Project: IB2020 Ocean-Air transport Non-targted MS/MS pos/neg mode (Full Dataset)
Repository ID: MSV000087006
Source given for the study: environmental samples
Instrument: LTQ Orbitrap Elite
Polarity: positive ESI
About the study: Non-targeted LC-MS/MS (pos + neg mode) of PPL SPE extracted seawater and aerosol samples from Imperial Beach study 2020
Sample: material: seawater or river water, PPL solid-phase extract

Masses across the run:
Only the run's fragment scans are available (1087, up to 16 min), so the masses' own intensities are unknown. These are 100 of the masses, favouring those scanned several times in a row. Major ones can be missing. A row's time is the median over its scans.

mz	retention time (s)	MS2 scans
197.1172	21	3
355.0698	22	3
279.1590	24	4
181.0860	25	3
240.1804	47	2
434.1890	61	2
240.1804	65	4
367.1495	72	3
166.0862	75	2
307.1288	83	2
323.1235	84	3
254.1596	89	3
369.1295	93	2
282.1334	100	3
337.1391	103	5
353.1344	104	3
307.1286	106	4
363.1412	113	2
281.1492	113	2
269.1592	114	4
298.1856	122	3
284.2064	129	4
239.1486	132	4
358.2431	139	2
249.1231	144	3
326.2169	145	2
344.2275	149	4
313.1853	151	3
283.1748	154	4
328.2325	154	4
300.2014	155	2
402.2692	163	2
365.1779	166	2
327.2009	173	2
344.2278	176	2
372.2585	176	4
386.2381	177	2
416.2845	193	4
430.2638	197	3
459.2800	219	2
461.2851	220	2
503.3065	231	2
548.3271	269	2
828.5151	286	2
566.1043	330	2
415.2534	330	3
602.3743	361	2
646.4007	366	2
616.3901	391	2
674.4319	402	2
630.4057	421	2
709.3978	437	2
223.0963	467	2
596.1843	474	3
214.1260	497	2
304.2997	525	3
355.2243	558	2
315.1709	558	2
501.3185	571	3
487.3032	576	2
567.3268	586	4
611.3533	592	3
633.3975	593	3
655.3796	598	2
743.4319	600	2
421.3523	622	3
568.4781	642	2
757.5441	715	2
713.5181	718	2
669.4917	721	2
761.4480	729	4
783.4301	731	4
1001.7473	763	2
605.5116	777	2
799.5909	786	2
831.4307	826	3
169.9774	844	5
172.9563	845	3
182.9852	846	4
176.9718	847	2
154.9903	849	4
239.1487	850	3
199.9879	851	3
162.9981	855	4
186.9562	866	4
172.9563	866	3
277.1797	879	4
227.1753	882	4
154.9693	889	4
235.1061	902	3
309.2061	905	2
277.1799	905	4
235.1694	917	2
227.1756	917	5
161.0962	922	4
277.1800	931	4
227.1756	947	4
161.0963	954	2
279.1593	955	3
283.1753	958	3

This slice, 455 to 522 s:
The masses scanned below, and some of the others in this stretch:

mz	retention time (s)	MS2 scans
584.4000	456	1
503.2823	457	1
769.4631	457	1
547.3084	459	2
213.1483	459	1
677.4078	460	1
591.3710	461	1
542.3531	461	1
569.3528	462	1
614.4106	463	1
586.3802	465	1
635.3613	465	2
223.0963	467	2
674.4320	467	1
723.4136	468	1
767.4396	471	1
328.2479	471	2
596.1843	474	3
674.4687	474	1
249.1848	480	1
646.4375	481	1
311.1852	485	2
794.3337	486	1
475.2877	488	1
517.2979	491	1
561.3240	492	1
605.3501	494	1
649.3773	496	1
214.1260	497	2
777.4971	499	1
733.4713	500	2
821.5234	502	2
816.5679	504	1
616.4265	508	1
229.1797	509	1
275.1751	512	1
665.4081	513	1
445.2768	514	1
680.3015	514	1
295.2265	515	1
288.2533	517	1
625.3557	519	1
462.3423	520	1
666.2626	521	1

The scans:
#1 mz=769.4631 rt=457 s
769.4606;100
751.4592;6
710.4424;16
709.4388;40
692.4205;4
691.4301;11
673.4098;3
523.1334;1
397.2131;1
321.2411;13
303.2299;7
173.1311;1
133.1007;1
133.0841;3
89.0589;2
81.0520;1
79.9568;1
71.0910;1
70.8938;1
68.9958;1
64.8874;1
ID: Precursor loses C2H4O2 to 709.4388. Small ions: 89.0589 C4H9O2+.

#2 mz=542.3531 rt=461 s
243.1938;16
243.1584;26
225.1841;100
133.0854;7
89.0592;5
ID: Ion C25H52NO11+, likely [M+NH4]+ of C25H48O11; structure open. Confidence 0.80.
Peaks:
- 243.1938 C14H27O3+
- 243.1584 C13H23O4+
- 225.1841 C14H25O2+
- 89.0592 C4H9O2+

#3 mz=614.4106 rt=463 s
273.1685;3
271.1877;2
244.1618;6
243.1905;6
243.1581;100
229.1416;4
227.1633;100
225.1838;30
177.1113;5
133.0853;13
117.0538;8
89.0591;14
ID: Ion C29H60NO12+, likely [M+NH4]+ of C29H56O12; structure open. Confidence 0.77.
Peaks:
- 243.1581 C13H23O4+
- 229.1416 C12H21O4+
- 227.1633 C13H23O3+
- 225.1838 C14H25O2+
- 177.1113 C8H17O4+
- 117.0538 C5H9O3+
- 89.0591 C4H9O2+

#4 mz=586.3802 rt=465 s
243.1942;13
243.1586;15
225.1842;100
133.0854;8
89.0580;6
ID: Ion C27H56NO12+, likely [M+NH4]+ of C27H52O12; structure open. Confidence 0.85.
Peaks:
- 243.1942 C14H27O3+
- 243.1586 C13H23O4+
- 225.1842 C14H25O2+

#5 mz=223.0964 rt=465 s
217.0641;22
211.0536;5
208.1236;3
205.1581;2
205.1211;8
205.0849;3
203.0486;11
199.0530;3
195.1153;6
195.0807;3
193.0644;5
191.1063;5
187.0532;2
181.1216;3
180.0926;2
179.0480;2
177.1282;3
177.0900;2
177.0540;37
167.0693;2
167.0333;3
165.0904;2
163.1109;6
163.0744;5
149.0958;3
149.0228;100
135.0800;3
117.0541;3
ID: [M+H]+ of C12H14O4; best candidate, uncertain: Diethyl phthalate, CCOC(=O)c1ccccc1C(=O)OCC. Confidence 0.64.
Peaks:
- 177.0540 C10H9O3+ loss of C2H6O
- 163.0744 C10H11O2+ loss of C2H4O2
- 149.0228 C8H5O3+ loss of C4H10O
Possible structures for C12H14O4 [M+H]+ (probability):
- Diethyl phthalate, CCOC(=O)c1ccccc1C(=O)OCC, p=0.64
- none of these, p=0.36

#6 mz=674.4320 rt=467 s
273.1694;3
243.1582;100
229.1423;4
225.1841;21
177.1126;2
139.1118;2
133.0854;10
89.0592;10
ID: Ion C31H64NO14+, likely [M+NH4]+ of C31H60O14; structure open. Confidence 0.80.
Peaks:
- 243.1582 C13H23O4+
- 225.1841 C14H25O2+
- 89.0592 C4H9O2+

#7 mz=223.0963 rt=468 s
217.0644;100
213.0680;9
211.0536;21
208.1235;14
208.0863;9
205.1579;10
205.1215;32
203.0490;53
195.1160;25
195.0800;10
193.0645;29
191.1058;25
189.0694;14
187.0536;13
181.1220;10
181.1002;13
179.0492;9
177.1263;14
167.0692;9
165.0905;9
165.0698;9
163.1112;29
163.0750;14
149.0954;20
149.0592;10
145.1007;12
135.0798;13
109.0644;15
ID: Composition C12H15O4+; not identified further. This scan alone may not settle the call.

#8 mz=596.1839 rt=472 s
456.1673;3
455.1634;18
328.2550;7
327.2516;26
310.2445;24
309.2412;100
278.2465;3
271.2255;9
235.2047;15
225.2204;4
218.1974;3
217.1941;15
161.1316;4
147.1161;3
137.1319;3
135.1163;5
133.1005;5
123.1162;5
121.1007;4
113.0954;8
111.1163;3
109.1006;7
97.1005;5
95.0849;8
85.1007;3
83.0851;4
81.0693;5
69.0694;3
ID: Precursor loses C2H8NO4P to 455.1634. Small ions: 123.1162 C9H15+, 113.0954 C7H13O+, 109.1006 C8H13+, 97.1005 C7H13+, 95.0849 C7H11+, 81.0693 C6H9+.

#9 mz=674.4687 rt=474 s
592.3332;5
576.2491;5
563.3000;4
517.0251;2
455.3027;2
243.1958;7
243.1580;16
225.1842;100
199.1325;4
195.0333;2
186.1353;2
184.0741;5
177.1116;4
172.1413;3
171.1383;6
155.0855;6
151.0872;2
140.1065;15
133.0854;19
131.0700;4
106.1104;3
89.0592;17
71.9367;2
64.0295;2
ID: Ion C32H68NO13+, likely [M+NH4]+ of C32H64O13; structure open. Confidence 0.88.
Peaks:
- 243.1580 C13H23O4+
- 225.1842 C14H25O2+
- 199.1325 C11H19O3+
- 177.1116 C8H17O4+
- 171.1383 C10H19O2+
- 155.0855 C12H11+
- 131.0700 C6H11O3+
- 89.0592 C4H9O2+
Possible structures for C32H64O13 [M+NH4]+ (probability):
- O=C(CCCCCCCCCCCO)OCCOCCOCCOCCOCCOCCOCCOCCOCCOCCO (in silico), p=0.12
- O=C(O)CCCCCCCCCCCOCCOCCOCCOCCOCCOCCOCCOCCOCCOCCO (in silico), p=0.03
- none of these, p=0.85

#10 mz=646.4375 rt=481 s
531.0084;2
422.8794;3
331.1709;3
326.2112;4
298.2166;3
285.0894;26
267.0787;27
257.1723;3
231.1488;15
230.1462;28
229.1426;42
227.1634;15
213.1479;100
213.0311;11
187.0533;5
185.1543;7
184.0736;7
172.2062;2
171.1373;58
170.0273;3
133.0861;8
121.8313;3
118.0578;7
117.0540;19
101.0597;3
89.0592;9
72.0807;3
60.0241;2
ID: Tentative composition C30H64NO13+. The call may need more than this one scan. Confidence 0.56.
Peaks:
- 229.1426 C12H21O4+
- 227.1634 C13H23O3+
- 213.1479 C12H21O3+
- 171.1373 C10H19O2+
- 117.0540 C5H9O3+
- 89.0592 C4H9O2+
Possible structures for C30H60O13 [M+NH4]+ (probability):
- CCCCCCCC(=O)OCCOCCOCCOCCOCCOCCOCCOCCOCCOCCOCCO, p=0.38
- CCCCC(CC)C(=O)OCCOCCOCCOCCOCCOCCOCCOCCOCCOCCOCCO, p=0.04
- none of these, p=0.58

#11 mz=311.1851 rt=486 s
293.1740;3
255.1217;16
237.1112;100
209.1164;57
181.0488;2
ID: Ion C17H27O5+, likely [M+H]+ of C17H26O5; structure open. Confidence 0.83.
Peaks:
- 255.1217 C13H19O5+ loss of C4H8
- 237.1112 C13H17O4+ loss of C4H10O
- 209.1164 C12H17O3+

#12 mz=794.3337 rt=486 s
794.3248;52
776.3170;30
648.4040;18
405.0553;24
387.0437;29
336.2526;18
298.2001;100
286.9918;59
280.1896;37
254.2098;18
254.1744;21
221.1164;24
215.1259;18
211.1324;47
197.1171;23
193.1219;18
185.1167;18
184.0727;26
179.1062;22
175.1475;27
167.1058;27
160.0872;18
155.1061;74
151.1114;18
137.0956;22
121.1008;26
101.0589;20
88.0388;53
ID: Small ions: 155.1061 C9H15O2+, 151.1114 C10H15O+, 137.0956 C9H13O+, 121.1008 C9H13+, 101.0589 C5H9O2+, 88.0388 C3H6NO2+.

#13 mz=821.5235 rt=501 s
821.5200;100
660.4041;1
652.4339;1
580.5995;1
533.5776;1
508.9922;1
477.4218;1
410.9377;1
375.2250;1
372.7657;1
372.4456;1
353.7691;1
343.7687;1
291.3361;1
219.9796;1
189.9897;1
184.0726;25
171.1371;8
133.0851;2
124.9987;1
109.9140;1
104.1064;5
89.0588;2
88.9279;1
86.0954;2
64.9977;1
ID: Small ions: 171.1371 C10H19O2+, 104.1064 C5H14NO+, 89.0588 C4H9O2+.

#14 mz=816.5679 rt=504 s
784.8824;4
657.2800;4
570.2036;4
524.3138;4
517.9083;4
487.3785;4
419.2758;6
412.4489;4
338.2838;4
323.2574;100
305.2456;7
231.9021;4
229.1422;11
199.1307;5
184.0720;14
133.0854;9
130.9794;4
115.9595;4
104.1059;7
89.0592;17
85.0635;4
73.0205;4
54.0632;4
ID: Small ions: 89.0592 C4H9O2+.

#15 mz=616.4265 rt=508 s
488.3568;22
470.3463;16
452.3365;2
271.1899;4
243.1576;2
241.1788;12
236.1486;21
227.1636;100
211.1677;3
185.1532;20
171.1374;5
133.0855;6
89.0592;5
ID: Candidate ion formulas, none certain: C29H62NO12+ 0.35. Small ions: 171.1374 C10H19O2+.

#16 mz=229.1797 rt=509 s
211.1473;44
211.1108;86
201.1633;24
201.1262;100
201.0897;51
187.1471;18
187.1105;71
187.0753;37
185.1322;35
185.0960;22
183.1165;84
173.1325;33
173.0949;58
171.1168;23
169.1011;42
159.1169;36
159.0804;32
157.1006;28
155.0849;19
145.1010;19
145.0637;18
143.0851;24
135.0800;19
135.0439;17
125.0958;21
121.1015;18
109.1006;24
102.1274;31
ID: Composition C13H25O3+; not identified further. This scan alone may not settle the call.

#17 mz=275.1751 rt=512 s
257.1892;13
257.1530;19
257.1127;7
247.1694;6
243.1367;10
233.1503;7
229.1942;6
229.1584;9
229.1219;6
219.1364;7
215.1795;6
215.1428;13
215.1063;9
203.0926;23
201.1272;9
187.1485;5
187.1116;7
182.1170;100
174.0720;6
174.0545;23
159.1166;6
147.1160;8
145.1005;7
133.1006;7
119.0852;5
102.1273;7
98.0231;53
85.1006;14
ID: Tentative composition C16H23N2O2+. The call may need more than this one scan. Confidence 0.68.
Peaks:
- 229.1219 C15H17O2+ loss of CH6N2
- 219.1364 C14H19O2+ loss of C2H4N2
- 215.1428 C15H19O+ loss of CH4N2O
- 215.1063 C14H15O2+ loss of C2H8N2
- 203.0926 C12H13NO2+•
- 201.1272 C14H17O+ loss of C2H6N2O
- 187.1116 C13H15O+ loss of C3H8N2O
- 182.1170 C10H16NO2+ loss of C6H7N
- 174.0545 C10H8NO2+
- 159.1166 C12H15+
- 147.1160 C11H15+
- 145.1005 C11H13+
- 119.0852 C9H11+
- 102.1273 C6H16N+
- 98.0231 C4H4NO2+
- 85.1006 C6H13+

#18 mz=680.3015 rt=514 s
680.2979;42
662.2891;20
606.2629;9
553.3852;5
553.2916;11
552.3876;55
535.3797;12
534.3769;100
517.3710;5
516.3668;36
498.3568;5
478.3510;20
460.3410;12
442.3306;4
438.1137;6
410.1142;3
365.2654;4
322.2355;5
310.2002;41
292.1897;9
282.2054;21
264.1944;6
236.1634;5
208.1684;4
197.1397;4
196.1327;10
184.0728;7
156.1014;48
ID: Precursor loses H2O to 662.2891. Small ions: 156.1014 C8H14NO2+.

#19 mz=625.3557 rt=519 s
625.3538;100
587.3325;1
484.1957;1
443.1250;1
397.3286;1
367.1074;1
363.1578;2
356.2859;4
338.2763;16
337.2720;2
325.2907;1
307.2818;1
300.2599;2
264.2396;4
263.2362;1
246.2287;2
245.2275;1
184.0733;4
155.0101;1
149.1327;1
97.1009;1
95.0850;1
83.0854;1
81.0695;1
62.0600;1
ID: Small ions: 95.0850 C7H11+, 81.0695 C6H9+, 62.0600 C2H8NO+.

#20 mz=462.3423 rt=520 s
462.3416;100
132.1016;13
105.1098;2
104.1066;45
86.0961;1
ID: [M+H]+ of C24H47NO7; a weak lead is LDGCC 14:0, CCCCCCCCCCCCCC(=O)OCC(O)COC(OCC[N+](C)(C)C)C(=O)[O-] or something close to it. Confidence 0.63.
Peaks:
- 462.3416 C24H48NO7+ (precursor)
- 132.1016 C6H14NO2+
- 104.1066 C5H14NO+

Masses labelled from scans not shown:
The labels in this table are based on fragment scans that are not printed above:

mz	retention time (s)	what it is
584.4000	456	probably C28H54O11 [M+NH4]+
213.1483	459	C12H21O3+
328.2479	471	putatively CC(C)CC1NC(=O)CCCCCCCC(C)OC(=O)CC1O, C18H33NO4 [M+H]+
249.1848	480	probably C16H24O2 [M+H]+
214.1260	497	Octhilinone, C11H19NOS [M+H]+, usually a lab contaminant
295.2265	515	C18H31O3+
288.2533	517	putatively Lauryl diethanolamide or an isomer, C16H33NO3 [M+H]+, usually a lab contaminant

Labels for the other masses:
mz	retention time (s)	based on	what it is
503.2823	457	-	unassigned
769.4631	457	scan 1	unassigned
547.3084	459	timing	probably [M+Na]+ of the molecule that gives 542.3531 (C25H48O11)
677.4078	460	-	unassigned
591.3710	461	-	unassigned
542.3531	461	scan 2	probably C25H48O11 [M+NH4]+
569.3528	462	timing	probably [M+H]+ of the molecule that gives 586.3802 (C27H52O12)
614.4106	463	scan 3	probably C29H56O12 [M+NH4]+
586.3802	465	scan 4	probably C27H52O12 [M+NH4]+
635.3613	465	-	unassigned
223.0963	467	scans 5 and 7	tentatively Diethyl phthalate, C12H14O4 [M+H]+, usually a lab contaminant
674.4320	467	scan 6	probably C31H60O14 [M+NH4]+
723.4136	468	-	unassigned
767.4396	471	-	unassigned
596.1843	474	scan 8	unassigned
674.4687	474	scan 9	probably C32H64O13 [M+NH4]+
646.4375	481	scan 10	tentatively C30H64NO13+
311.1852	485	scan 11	probably C17H26O5 [M+H]+
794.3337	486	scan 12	unassigned
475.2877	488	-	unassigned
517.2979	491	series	probably a PEG-type polymer or detergent, one of a series with steps of C2H4O
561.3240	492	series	probably a PEG-type polymer or detergent, one of a series with steps of C2H4O
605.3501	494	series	probably a PEG-type polymer or detergent, one of a series with steps of C2H4O
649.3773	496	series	probably a PEG-type polymer or detergent, one of a series with steps of C2H4O
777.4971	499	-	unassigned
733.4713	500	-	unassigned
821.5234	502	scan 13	unassigned
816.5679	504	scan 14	unassigned
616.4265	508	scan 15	unassigned
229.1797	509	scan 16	probably C13H25O3+
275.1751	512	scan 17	tentatively C16H23N2O2+
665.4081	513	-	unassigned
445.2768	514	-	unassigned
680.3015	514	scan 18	unassigned
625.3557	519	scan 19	unassigned
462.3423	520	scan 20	tentatively LDGCC 14:0 or an isomer, C24H47NO7 [M+H]+
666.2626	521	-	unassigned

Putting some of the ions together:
- At 461 s, 2 masses probably come from one molecule, C25H48O11: 542.3531 [M+NH4]+ and 547.3084 [M+Na]+.
- At 465 s, 2 masses probably come from one molecule, C27H52O12: 586.3802 [M+NH4]+ and 569.3528 [M+H]+.